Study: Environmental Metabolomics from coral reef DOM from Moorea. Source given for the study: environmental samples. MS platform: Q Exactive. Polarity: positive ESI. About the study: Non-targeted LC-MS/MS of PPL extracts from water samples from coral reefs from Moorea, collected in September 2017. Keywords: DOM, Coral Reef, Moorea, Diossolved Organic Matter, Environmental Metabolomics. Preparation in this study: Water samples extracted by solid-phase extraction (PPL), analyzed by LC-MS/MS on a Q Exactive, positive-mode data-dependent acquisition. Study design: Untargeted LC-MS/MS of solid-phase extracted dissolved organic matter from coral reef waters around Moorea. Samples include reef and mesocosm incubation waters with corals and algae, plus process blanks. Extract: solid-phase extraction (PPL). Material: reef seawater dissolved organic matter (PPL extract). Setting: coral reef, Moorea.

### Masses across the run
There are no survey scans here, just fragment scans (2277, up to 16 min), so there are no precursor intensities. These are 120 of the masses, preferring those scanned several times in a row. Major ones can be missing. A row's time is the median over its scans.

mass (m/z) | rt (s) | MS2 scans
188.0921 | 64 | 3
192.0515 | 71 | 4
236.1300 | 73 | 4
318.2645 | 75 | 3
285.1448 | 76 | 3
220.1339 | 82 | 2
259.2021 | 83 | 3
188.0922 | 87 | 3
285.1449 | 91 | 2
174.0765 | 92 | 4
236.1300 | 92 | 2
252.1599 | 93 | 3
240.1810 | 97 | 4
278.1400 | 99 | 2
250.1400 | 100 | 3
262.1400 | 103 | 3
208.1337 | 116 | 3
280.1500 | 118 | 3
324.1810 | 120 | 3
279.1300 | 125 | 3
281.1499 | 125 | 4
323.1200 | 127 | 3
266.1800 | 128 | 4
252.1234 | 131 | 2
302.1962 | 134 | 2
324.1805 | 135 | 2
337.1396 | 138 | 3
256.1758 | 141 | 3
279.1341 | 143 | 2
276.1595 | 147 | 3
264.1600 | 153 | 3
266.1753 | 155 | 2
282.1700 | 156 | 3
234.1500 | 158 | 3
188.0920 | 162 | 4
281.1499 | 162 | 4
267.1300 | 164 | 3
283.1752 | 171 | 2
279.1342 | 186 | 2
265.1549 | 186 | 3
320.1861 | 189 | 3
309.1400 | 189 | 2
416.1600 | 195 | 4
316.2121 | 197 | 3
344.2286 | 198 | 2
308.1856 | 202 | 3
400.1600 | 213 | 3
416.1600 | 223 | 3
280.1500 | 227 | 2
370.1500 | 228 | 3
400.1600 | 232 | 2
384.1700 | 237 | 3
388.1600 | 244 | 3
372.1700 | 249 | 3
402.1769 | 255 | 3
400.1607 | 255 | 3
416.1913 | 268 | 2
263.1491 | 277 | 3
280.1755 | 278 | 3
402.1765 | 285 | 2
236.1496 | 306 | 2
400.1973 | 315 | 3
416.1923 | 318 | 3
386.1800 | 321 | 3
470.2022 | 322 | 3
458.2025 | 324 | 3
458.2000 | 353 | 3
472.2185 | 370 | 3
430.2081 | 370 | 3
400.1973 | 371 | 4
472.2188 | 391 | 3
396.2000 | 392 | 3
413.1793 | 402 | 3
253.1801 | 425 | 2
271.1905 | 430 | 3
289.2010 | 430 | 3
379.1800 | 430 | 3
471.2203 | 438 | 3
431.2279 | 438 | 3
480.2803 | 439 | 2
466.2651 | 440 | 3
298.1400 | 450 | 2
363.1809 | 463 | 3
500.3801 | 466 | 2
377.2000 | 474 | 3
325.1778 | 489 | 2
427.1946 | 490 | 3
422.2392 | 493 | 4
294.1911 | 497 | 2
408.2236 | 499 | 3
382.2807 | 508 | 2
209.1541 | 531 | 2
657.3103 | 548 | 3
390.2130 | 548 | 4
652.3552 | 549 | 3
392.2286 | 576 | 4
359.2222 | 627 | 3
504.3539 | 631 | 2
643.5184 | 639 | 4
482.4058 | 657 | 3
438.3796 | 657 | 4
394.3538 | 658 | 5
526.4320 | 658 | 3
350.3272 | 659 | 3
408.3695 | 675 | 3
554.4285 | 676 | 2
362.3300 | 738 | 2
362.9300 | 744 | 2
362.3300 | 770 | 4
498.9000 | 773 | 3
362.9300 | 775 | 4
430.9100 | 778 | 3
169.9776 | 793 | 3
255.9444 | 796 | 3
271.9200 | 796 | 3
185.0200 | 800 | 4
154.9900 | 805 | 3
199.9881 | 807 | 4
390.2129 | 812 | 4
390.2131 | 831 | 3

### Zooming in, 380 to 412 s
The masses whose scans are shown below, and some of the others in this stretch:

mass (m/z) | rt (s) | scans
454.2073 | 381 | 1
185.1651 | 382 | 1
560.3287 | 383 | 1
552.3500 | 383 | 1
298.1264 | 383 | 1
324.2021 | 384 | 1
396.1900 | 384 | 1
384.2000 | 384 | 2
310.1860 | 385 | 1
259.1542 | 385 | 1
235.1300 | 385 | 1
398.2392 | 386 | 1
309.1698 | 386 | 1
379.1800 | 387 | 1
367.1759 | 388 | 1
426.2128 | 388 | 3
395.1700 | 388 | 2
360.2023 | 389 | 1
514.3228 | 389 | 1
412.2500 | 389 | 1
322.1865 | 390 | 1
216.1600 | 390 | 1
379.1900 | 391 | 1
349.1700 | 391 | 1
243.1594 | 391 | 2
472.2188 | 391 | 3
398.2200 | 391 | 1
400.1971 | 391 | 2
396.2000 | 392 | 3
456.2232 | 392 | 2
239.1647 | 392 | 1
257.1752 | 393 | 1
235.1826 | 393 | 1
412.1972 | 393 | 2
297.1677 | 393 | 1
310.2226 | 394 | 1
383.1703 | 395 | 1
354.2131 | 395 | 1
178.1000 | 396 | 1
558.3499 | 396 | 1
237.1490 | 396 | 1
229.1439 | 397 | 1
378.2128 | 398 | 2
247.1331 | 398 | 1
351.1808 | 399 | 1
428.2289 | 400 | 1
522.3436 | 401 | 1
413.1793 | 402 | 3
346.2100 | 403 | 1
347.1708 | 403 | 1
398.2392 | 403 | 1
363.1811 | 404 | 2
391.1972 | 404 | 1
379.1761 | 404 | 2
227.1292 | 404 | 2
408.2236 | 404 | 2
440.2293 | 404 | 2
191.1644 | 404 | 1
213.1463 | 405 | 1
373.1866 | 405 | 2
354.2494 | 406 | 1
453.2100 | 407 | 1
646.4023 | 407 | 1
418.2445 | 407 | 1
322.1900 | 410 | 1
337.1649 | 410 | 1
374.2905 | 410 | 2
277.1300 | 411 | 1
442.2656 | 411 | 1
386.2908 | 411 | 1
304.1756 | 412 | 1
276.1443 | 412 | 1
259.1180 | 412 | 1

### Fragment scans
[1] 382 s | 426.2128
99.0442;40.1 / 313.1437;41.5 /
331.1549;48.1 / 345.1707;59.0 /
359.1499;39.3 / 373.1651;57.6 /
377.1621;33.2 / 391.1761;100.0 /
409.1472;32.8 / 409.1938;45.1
Ion C21H32NO8+, likely [M+NH4]+ of C21H28O8; structure open.
Peaks:
391.1761 = C21H27O7+ (H2O + NH3 lost)
373.1651 = C21H25O6+ (2 H2O + NH3 lost)
359.1499 = C20H23O6+
345.1707 = C20H25O5+
331.1549 = C19H23O5+
313.1437 = C19H21O4+
99.0442 = C5H7O2+

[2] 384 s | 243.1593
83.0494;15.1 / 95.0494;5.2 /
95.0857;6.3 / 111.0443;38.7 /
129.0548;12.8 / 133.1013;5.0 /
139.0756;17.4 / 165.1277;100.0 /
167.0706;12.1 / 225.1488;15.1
Ion C13H23O4+, likely [M+H]+ of C13H22O4; structure open.
Peaks:
225.1488 = C13H21O3+ (H2O lost)
165.1277 = C11H17O+ (C2H6O3 lost)
139.0756 = C8H11O2+
133.1013 = C10H13+
129.0548 = C6H9O3+
111.0443 = C6H7O2+
95.0857 = C7H11+
95.0494 = C6H7O+
83.0494 = C5H7O+

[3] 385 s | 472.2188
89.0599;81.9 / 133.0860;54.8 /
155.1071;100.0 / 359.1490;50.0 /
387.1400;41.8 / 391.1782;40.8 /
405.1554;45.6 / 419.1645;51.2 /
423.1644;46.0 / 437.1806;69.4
Ion formula C22H34NO10+; adduct and structure open.
Peaks:
437.1806 = C22H29O9+ (H2O + NH3 lost)
423.1644 = C21H27O9+
405.1554 = C21H25O8+
359.1490 = C20H23O6+
155.1071 = C9H15O2+
133.0860 = C6H13O3+
89.0599 = C4H9O2+

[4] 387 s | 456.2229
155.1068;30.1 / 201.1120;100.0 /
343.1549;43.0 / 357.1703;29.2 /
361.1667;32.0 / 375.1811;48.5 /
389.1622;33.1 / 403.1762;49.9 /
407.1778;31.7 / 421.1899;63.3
Ion C22H34NO9+, likely [M+NH4]+ of C22H30O9; structure open.
Peaks:
403.1762 = C22H27O7+ (2 H2O + NH3 lost)
375.1811 = C21H27O6+
361.1667 = C20H25O6+
357.1703 = C21H25O5+
343.1549 = C20H23O5+
201.1120 = C10H17O4+
155.1068 = C9H15O2+

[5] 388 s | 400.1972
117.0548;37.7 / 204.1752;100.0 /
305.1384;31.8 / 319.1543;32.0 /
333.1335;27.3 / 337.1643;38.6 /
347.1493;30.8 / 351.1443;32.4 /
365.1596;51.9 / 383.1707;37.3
Ion formula C19H30NO8+; adduct and structure open.
Peaks:
383.1707 = C19H27O8+ (NH3 lost)
365.1596 = C19H25O7+ (H2O + NH3 lost)
351.1443 = C18H23O7+
347.1493 = C19H23O6+ (2 H2O + NH3 lost)
337.1643 = C18H25O6+ (CH5NO2 lost)
333.1335 = C18H21O6+
319.1543 = C18H23O5+
305.1384 = C17H21O5+
204.1752 = C14H22N+
117.0548 = C5H9O3+

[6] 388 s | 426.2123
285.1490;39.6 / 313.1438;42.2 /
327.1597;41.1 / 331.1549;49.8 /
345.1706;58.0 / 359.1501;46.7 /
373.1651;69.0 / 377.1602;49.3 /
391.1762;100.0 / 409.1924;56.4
Ion C21H32NO8+, likely [M+NH4]+ of C21H28O8; structure open.
Peaks:
391.1762 = C21H27O7+ (H2O + NH3 lost)
377.1602 = C20H25O7+
373.1651 = C21H25O6+ (2 H2O + NH3 lost)
359.1501 = C20H23O6+
345.1706 = C20H25O5+
331.1549 = C19H23O5+
327.1597 = C20H23O4+
313.1438 = C19H21O4+
285.1490 = C18H21O3+

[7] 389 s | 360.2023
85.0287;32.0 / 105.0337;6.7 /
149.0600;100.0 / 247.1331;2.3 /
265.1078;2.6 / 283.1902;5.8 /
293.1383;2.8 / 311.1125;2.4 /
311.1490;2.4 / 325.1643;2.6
[M+NH4]+ of C17H26O7; a weak lead is O=C(OCCOCCOCCOCCOCCO)c1ccccc1 or something close to it.
Peaks:
283.1902 = C16H27O4+ (CH3NO3 lost)
149.0600 = C9H9O2+
105.0337 = C7H5O+
85.0287 = C4H5O2+
Chance of each structure for C17H26O7 [M+NH4]+:
O=C(OCCOCCOCCOCCOCCO)c1ccccc1 (19%)
not listed (81%)

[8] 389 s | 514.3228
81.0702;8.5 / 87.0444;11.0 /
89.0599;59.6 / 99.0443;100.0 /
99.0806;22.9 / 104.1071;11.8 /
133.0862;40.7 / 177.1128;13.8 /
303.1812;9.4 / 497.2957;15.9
Ion C23H48NO11+, likely [M+NH4]+ of C23H44O11; structure open.
Peaks:
497.2957 = C23H45O11+ (NH3 lost)
177.1128 = C8H17O4+
133.0862 = C6H13O3+
99.0806 = C6H11O+
99.0443 = C5H7O2+
89.0599 = C4H9O2+
87.0444 = C4H7O2+
81.0702 = C6H9+

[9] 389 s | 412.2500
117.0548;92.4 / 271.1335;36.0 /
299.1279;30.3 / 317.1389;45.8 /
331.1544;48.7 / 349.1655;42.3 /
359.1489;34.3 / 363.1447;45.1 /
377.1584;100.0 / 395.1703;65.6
Fragments with one fitting formula: 117.0548 C5H9O3+.

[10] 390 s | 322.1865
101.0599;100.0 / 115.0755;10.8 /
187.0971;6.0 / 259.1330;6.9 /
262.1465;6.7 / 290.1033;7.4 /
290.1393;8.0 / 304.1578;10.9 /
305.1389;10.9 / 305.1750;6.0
Ion C14H28NO7+, likely [M+NH4]+ of C14H24O7; structure open.
Peaks:
187.0971 = C9H15O4+
115.0755 = C6H11O2+
101.0599 = C5H9O2+

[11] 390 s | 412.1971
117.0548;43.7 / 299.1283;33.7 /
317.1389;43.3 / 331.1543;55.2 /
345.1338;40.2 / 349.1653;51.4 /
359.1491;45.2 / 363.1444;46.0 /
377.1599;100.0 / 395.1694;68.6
Ion C20H30NO8+, likely [M+NH4]+ of C20H26O8; structure open.
Peaks:
395.1694 = C20H27O8+ (NH3 lost)
377.1599 = C20H25O7+ (H2O + NH3 lost)
363.1444 = C19H23O7+
359.1491 = C20H23O6+ (2 H2O + NH3 lost)
349.1653 = C19H25O6+ (CH5NO2 lost)
345.1338 = C19H21O6+
331.1543 = C19H23O5+
317.1389 = C18H21O5+
299.1283 = C18H19O4+
117.0548 = C5H9O3+

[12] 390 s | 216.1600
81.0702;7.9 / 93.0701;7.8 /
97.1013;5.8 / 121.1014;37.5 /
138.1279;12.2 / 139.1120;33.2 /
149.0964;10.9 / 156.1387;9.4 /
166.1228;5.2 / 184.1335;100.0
Ion C11H22NO3+, likely [M+H]+ of C11H21NO3; structure open. Class: Fatty Acyls.
Peaks:
184.1335 = C10H18NO2+ (CH4O lost)
166.1228 = C10H16NO+
156.1387 = C9H18NO+ (C2H4O2 lost)
149.0964 = C10H13O+
139.1120 = C9H15O+ (C2H7NO2 lost)
138.1279 = C9H16N+ (C2H6O3 lost)
121.1014 = C9H13+
97.1013 = C7H13+
93.0701 = C7H9+
81.0702 = C6H9+

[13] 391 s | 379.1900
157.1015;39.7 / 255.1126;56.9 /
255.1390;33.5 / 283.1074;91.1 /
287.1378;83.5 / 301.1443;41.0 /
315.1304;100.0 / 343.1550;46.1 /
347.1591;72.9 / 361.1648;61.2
Fragments with one fitting formula: 157.1015 C12H13+.

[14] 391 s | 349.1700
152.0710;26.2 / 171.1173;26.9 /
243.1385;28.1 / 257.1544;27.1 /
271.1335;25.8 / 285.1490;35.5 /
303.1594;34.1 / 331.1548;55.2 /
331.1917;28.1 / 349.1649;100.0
Probably not a sample metabolite as such: calcium adduct ion, CaC15H32NO3Cl+.

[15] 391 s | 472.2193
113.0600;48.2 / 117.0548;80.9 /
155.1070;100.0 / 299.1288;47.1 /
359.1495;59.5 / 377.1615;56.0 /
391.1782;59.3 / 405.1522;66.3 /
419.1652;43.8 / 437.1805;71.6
Ion C22H34NO10+, likely [M+NH4]+ of C22H30O10; structure open.
Peaks:
437.1805 = C22H29O9+ (H2O + NH3 lost)
377.1615 = C20H25O7+
359.1495 = C20H23O6+
155.1070 = C9H15O2+
117.0548 = C5H9O3+
113.0600 = C6H9O2+

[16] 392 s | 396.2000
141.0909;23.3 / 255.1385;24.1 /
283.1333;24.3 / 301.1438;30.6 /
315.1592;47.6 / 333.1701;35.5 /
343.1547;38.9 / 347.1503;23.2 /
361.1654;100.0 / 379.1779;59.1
Ion C20H30NO7+, likely [M+NH4]+ of C20H26O7; structure open.
Peaks:
361.1654 = C20H25O6+ (H2O + NH3 lost)
347.1503 = C19H23O6+
343.1547 = C20H23O5+ (2 H2O + NH3 lost)
333.1701 = C19H25O5+ (CH5NO2 lost)
315.1592 = C19H23O4+
301.1438 = C18H21O4+
283.1333 = C18H19O3+
255.1385 = C17H19O2+
141.0909 = C8H13O2+

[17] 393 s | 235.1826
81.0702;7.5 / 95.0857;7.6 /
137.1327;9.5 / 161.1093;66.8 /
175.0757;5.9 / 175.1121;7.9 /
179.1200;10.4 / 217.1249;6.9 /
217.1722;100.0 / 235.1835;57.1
Ion C12H28O2P+, likely [M+H]+ of C12H27O2P; structure open.
Peaks:
235.1835 = precursor
179.1200 = C8H20O2P+ (C4H8 lost)

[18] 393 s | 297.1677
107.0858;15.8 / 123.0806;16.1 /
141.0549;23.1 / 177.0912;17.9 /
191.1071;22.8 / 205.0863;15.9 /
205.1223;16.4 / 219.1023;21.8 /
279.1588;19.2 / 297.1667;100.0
Ion C14H26NaO5+, likely [M+Na]+ of C14H26O5; structure open. This ion alone may not settle the call.
Peaks:
297.1667 = precursor
205.1223 = C13H17O2+
191.1071 = C12H15O2+
177.0912 = C11H13O2+
141.0549 = C7H9O3+
123.0806 = C8H11O+
107.0858 = C8H11+

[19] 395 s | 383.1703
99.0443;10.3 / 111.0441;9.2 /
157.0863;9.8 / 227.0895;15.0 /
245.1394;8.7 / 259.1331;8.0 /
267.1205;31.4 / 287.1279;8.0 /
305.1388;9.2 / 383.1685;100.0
Tentative composition C19H27O8+.
Peaks:
383.1685 = precursor
305.1388 = C17H21O5+ (C2H6O3 lost)
287.1279 = C17H19O4+
259.1331 = C16H19O3+
245.1394 = C12H21O5+
157.0863 = C8H13O3+
111.0441 = C6H7O2+
99.0443 = C5H7O2+

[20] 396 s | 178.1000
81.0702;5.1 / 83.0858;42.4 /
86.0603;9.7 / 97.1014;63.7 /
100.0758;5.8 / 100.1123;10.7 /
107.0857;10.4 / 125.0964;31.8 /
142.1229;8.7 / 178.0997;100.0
[M+H]+ of C8H16ClNO; best candidate, uncertain: 8-chlorooctanamide, NC(=O)CCCCCCCCl.
Peaks:
178.0997 = precursor
142.1229 = C8H16NO+ (HCl lost)
100.1123 = C6H14N+ (C2H3ClO lost)
100.0758 = C5H10NO+ (C3H7Cl lost)
97.1014 = C7H13+ (CH4ClNO lost)
86.0603 = C4H8NO+ (C4H9Cl lost)
83.0858 = C6H11+ (C2H6ClNO lost)
81.0702 = C6H9+
Chance of each structure for C8H16ClNO [M+H]+:
8-chlorooctanamide, NC(=O)CCCCCCCCl (64%)
not listed (36%)

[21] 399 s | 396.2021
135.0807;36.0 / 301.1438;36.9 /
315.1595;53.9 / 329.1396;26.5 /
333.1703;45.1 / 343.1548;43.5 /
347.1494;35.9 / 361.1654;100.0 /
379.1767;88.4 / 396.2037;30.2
Ion C20H30NO7+, likely [M+NH4]+ of C20H26O7; structure open.
Peaks:
396.2037 = precursor
379.1767 = C20H27O7+ (NH3 lost)
361.1654 = C20H25O6+ (H2O + NH3 lost)
347.1494 = C19H23O6+
343.1548 = C20H23O5+ (2 H2O + NH3 lost)
333.1703 = C19H25O5+ (CH5NO2 lost)
329.1396 = C19H21O5+
315.1595 = C19H23O4+
301.1438 = C18H21O4+
135.0807 = C9H11O+

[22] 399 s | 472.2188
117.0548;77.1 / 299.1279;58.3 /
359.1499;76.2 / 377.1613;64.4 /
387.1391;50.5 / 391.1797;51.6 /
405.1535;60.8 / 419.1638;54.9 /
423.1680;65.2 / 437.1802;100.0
Ion C22H34NO10+, likely [M+NH4]+ of C22H30O10; structure open.
Peaks:
437.1802 = C22H29O9+ (H2O + NH3 lost)
405.1535 = C21H25O8+
377.1613 = C20H25O7+
359.1499 = C20H23O6+
117.0548 = C5H9O3+

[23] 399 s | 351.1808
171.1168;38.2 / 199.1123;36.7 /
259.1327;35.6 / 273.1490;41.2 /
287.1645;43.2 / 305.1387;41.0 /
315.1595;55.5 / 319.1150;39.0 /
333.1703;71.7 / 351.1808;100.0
Ion C19H27O6+, likely [M+H]+ of C19H26O6; structure open.
Peaks:
351.1808 = precursor
333.1703 = C19H25O5+ (H2O lost)
315.1595 = C19H23O4+ (2 H2O lost)
305.1387 = C17H21O5+ (C2H6O lost)
287.1645 = C18H23O3+ (CH2O2 + H2O lost)
273.1490 = C17H21O3+ (C2H6O3 lost)
259.1327 = C16H19O3+ (C3H8O3 lost)
199.1123 = C14H15O+
171.1168 = C13H15+

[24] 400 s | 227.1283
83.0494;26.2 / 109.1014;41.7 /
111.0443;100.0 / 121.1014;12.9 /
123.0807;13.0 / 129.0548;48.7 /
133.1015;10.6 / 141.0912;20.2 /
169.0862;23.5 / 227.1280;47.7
Ion formula C12H19O4+; adduct and structure open.
Peaks:
227.1280 = precursor
169.0862 = C9H13O3+ (C3H6O lost)
141.0912 = C8H13O2+ (C4H6O2 lost)
133.1015 = C10H13+ (C2H6O4 lost)
129.0548 = C6H9O3+ (C6H10O lost)
123.0807 = C8H11O+
121.1014 = C9H13+
111.0443 = C6H7O2+
109.1014 = C8H13+
83.0494 = C5H7O+

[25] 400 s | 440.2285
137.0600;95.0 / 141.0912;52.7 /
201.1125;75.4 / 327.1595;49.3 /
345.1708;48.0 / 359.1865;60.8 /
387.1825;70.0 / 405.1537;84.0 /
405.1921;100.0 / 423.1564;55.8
Ion C22H34NO8+, likely [M+NH4]+ of C22H30O8; structure open.
Peaks:
405.1921 = C22H29O7+ (H2O + NH3 lost)
387.1825 = C22H27O6+ (2 H2O + NH3 lost)
359.1865 = C21H27O5+
345.1708 = C20H25O5+
327.1595 = C20H23O4+
201.1125 = C10H17O4+
141.0912 = C8H13O2+
137.0600 = C8H9O2+

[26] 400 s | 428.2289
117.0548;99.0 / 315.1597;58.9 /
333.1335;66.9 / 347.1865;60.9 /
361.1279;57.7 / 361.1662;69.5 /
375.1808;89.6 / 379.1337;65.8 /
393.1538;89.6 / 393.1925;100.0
Ion C21H34NO8+, likely [M+NH4]+ of C21H30O8; structure open.
Peaks:
393.1925 = C21H29O7+ (H2O + NH3 lost)
375.1808 = C21H27O6+ (2 H2O + NH3 lost)
361.1662 = C20H25O6+
347.1865 = C20H27O5+
333.1335 = C18H21O6+
315.1597 = C19H23O4+
117.0548 = C5H9O3+

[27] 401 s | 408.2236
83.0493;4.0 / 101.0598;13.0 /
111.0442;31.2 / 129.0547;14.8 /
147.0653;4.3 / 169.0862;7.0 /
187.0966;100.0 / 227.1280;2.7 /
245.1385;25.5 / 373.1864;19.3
Ion C18H34NO9+, likely [M+NH4]+ of C18H30O9; structure open.
Peaks:
373.1864 = C18H29O8+ (H2O + NH3 lost)
245.1385 = C12H21O5+
187.0966 = C9H15O4+
169.0862 = C9H13O3+
147.0653 = C6H11O4+
129.0547 = C6H9O3+
111.0442 = C6H7O2+
101.0598 = C5H9O2+
Chance of each structure for C18H30O9 [M+NH4]+:
CC(COC(=O)CCCCC(=O)O)OCC(C)OC(=O)CCCCC(=O)O (19%)
CC(COCC(C)OC(=O)CCCCC(=O)O)OC(=O)CCCCC(=O)O (in silico) (8%)
not listed (73%)

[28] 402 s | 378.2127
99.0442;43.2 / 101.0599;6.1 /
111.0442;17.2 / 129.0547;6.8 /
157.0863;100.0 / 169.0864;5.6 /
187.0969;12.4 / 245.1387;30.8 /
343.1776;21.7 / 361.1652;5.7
Tentative composition C17H32NO8+.
Peaks:
245.1387 = C12H21O5+
187.0969 = C9H15O4+
169.0864 = C9H13O3+
157.0863 = C8H13O3+
129.0547 = C6H9O3+
111.0442 = C6H7O2+
101.0599 = C5H9O2+
99.0442 = C5H7O2+

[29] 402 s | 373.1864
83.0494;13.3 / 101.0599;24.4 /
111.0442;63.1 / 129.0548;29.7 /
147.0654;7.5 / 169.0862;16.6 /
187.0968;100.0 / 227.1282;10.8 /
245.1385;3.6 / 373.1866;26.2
Ion formula C18H29O8+; adduct and structure open.
Peaks:
373.1866 = precursor
227.1282 = C12H19O4+
187.0968 = C9H15O4+
169.0862 = C9H13O3+
147.0654 = C6H11O4+
129.0548 = C6H9O3+
111.0442 = C6H7O2+
101.0599 = C5H9O2+
83.0494 = C5H7O+

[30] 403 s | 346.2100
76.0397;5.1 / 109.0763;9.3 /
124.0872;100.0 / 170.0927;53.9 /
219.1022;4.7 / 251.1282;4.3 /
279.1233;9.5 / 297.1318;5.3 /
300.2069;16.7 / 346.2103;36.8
Fragments with one fitting formula: 170.0927 C7H12N3O2+, 124.0872 C6H10N3+, 109.0763 C6H9N2+, 76.0397 C2H6NO2+.

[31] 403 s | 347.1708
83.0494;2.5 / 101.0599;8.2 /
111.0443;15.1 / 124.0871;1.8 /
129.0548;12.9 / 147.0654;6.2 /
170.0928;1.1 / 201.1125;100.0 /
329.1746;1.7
Ion C16H27O8+, likely [M+H]+ of C16H26O8; structure open.
Peaks:
201.1125 = C10H17O4+
147.0654 = C6H11O4+
129.0548 = C6H9O3+
111.0443 = C6H7O2+
101.0599 = C5H9O2+
Chance of each structure for C16H26O8 [M+H]+:
6-[4-(5-carboxypentanoyloxy)butoxy]-6-oxohexanoic acid, O=C(O)CCCCC(=O)OCCCCOC(=O)CCCCC(=O)O (46%)
6-[3-(5-carboxypentanoyloxy)butoxy]-6-oxohexanoic acid, CC(CCOC(=O)CCCCC(=O)O)OC(=O)CCCCC(=O)O (15%)
CC(COC(=O)CCCCC(=O)O)COC(=O)CCCCC(=O)O (5%)
not listed (34%)

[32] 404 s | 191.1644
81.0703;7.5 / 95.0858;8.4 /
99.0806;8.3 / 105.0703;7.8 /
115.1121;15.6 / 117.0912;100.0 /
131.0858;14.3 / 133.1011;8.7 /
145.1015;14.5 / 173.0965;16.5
Ion C10H23O3+, likely [M+H]+ of C10H22O3; structure open.
Peaks:
117.0912 = C6H13O2+ (C4H10O lost)
115.1121 = C7H15O+ (C3H8O2 lost)
99.0806 = C6H11O+
95.0858 = C7H11+
81.0703 = C6H9+

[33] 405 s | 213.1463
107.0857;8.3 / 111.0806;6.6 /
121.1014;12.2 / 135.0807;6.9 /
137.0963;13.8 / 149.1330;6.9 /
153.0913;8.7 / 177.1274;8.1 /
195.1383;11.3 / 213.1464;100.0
Comes out with scan 32, and together they fit one molecule, C10H22O3, as [M+H]+ there and [M+Na]+ here. The ion is then C10H22NaO3+.

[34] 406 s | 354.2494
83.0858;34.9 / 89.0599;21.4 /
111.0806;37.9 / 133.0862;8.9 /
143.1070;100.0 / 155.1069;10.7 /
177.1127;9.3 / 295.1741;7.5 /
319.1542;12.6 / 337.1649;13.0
Ion C16H36NO7+, likely [M+NH4]+ of C16H32O7; structure open.
Peaks:
177.1127 = C8H17O4+
155.1069 = C9H15O2+
143.1070 = C8H15O2+
133.0862 = C6H13O3+
111.0806 = C7H11O+
89.0599 = C4H9O2+
83.0858 = C6H11+

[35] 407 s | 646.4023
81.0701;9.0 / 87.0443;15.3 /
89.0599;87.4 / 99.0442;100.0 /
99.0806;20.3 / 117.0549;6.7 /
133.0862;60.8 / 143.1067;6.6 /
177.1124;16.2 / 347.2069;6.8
Ion C29H60NO14+, likely [M+NH4]+ of C29H56O14; structure open. Class: Carboxylic acids and derivatives.
Peaks:
347.2069 = C17H31O7+
177.1124 = C8H17O4+
143.1067 = C8H15O2+
133.0862 = C6H13O3+
117.0549 = C5H9O3+
99.0806 = C6H11O+
99.0442 = C5H7O2+
89.0599 = C4H9O2+
87.0443 = C4H7O2+
81.0701 = C6H9+
Chance of each structure for C29H56O14 [M+NH4]+:
C#CCOCCOCCOCCOCCOCCOCCOCCOCCOCCOCCOCCOCCOCCO (21%)
not listed (79%)

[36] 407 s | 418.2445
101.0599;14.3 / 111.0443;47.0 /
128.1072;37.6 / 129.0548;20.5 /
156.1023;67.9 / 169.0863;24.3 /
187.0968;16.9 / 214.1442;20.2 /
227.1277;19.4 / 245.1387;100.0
Ion C20H36NO8+, likely [M+H]+ of C20H35NO8; structure open.
Peaks:
245.1387 = C12H21O5+
227.1277 = C12H19O4+
214.1442 = C11H20NO3+
187.0968 = C9H15O4+
169.0863 = C9H13O3+
156.1023 = C8H14NO2+
129.0548 = C6H9O3+
128.1072 = C7H14NO+
111.0443 = C6H7O2+
101.0599 = C5H9O2+

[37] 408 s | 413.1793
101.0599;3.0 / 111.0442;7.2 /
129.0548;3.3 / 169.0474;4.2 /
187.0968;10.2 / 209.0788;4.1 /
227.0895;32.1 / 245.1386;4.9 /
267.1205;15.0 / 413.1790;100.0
Elutes with scan 27, and the two masses fit one molecule, C18H30O9, as [M+NH4]+ there and [M+Na]+ here. So this ion is probably C18H30NaO9+.
Peaks:
413.1790 = precursor
267.1205 = C12H20NaO5+
245.1386 = C12H21O5+
227.0895 = C9H16NaO5+
209.0788 = C9H14NaO4+
187.0968 = C9H15O4+
169.0474 = C6H10NaO4+
129.0548 = C6H9O3+
111.0442 = C6H7O2+
101.0599 = C5H9O2+

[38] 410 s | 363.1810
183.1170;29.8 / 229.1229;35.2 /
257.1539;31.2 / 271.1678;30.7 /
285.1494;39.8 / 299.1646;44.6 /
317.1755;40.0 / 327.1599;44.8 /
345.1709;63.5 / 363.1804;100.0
Ion formula C20H27O6+; adduct and structure open.
Peaks:
363.1804 = precursor
345.1709 = C20H25O5+ (H2O lost)
327.1599 = C20H23O4+ (2 H2O lost)
317.1755 = C19H25O4+ (CH2O2 lost)
299.1646 = C19H23O3+ (CH2O2 + H2O lost)
285.1494 = C18H21O3+ (C2H6O3 lost)
257.1539 = C17H21O2+
229.1229 = C15H17O2+
183.1170 = C14H15+

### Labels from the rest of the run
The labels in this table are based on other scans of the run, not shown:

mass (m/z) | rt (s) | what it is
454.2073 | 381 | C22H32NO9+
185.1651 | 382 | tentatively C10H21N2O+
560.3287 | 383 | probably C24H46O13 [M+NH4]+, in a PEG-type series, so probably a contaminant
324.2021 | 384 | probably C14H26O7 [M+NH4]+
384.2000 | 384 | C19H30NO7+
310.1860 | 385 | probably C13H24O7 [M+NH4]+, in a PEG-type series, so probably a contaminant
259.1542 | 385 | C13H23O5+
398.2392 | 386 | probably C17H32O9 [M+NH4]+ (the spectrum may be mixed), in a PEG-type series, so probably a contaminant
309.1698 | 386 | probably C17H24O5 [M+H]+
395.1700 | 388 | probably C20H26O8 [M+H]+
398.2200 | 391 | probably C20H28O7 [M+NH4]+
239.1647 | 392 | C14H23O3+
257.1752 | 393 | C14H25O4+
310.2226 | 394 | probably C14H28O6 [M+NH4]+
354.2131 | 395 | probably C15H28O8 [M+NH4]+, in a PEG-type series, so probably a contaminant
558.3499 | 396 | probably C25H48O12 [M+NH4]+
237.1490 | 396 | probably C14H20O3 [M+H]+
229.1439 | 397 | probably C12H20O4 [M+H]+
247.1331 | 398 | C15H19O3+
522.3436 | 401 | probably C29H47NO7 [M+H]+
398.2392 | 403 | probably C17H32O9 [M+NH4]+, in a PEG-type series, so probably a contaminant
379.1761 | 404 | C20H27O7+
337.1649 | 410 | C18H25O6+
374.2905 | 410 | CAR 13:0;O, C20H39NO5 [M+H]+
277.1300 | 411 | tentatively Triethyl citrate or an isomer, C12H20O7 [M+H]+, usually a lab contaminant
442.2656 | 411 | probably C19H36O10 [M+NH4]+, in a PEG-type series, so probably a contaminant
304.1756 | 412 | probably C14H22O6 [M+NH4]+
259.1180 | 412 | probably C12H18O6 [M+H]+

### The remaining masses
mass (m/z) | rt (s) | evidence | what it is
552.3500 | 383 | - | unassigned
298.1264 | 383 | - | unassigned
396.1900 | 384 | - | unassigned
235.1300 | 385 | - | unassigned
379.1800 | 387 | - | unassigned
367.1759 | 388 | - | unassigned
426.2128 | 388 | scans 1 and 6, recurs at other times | probably C21H28O8 [M+NH4]+ (perhaps background, or a peak's tail)
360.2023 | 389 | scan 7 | tentatively O=C(OCCOCCOCCOCCOCCO)c1ccccc1 or an isomer, C17H26O7 [M+NH4]+, usually a lab contaminant
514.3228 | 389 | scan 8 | probably C23H44O11 [M+NH4]+
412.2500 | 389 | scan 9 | unassigned
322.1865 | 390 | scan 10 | probably C14H24O7 [M+NH4]+
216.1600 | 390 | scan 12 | probably C11H21NO3 [M+H]+
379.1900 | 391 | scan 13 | unassigned
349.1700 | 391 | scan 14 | probably a calcium adduct ion
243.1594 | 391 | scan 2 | probably C13H22O4 [M+H]+
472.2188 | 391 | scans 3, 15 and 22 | probably C22H30O10 [M+NH4]+
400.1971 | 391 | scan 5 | C19H30NO8+
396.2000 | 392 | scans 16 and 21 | probably C20H26O7 [M+NH4]+
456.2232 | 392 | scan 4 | probably C22H30O9 [M+NH4]+
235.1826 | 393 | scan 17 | probably C12H27O2P [M+H]+
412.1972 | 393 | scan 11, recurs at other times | probably C20H26O8 [M+NH4]+ (perhaps background, or a peak's tail)
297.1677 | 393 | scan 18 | probably C14H26O5 [M+Na]+
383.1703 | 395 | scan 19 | tentatively C19H27O8+
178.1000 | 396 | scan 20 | tentatively 8-chlorooctanamide, C8H16ClNO [M+H]+
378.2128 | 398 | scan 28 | tentatively C17H32NO8+
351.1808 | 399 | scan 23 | probably C19H26O6 [M+H]+
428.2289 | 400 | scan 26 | probably C21H30O8 [M+NH4]+
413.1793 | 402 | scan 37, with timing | probably [M+Na]+ of the molecule that gives 408.2236 (C18H30O9)
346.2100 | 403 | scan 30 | unassigned
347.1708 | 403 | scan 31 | probably C16H26O8 [M+H]+
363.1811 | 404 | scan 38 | C20H27O6+
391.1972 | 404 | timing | probably [M+H]+ of the molecule that gives 408.2236 (C18H30O9)
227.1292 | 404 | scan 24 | C12H19O4+
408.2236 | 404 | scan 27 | probably C18H30O9 [M+NH4]+
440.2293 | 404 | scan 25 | probably C22H30O8 [M+NH4]+
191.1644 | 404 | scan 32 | probably C10H22O3 [M+H]+
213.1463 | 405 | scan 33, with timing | probably [M+Na]+ of the molecule that gives 191.1644 (C10H22O3)
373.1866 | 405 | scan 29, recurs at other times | C18H29O8+ (perhaps background, or a peak's tail)
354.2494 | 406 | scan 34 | probably C16H32O7 [M+NH4]+
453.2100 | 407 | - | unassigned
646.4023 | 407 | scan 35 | probably C29H56O14 [M+NH4]+
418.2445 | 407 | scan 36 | probably C20H35NO8 [M+H]+
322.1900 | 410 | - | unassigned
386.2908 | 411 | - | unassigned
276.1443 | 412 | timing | probably [M+NH4]+ of the molecule that gives 259.1180 (C12H18O6)

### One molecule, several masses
- At 404 s, 3 masses probably come from one molecule, C18H30O9: 408.2236 [M+NH4]+, 391.1972 [M+H]+ and 413.1793 [M+Na]+.
- At 404 s, 2 masses probably come from one molecule, C10H22O3: 191.1644 [M+H]+ and 213.1463 [M+Na]+.
- At 412 s, 2 masses probably come from one molecule, C12H18O6: 259.1180 [M+H]+ and 276.1443 [M+NH4]+.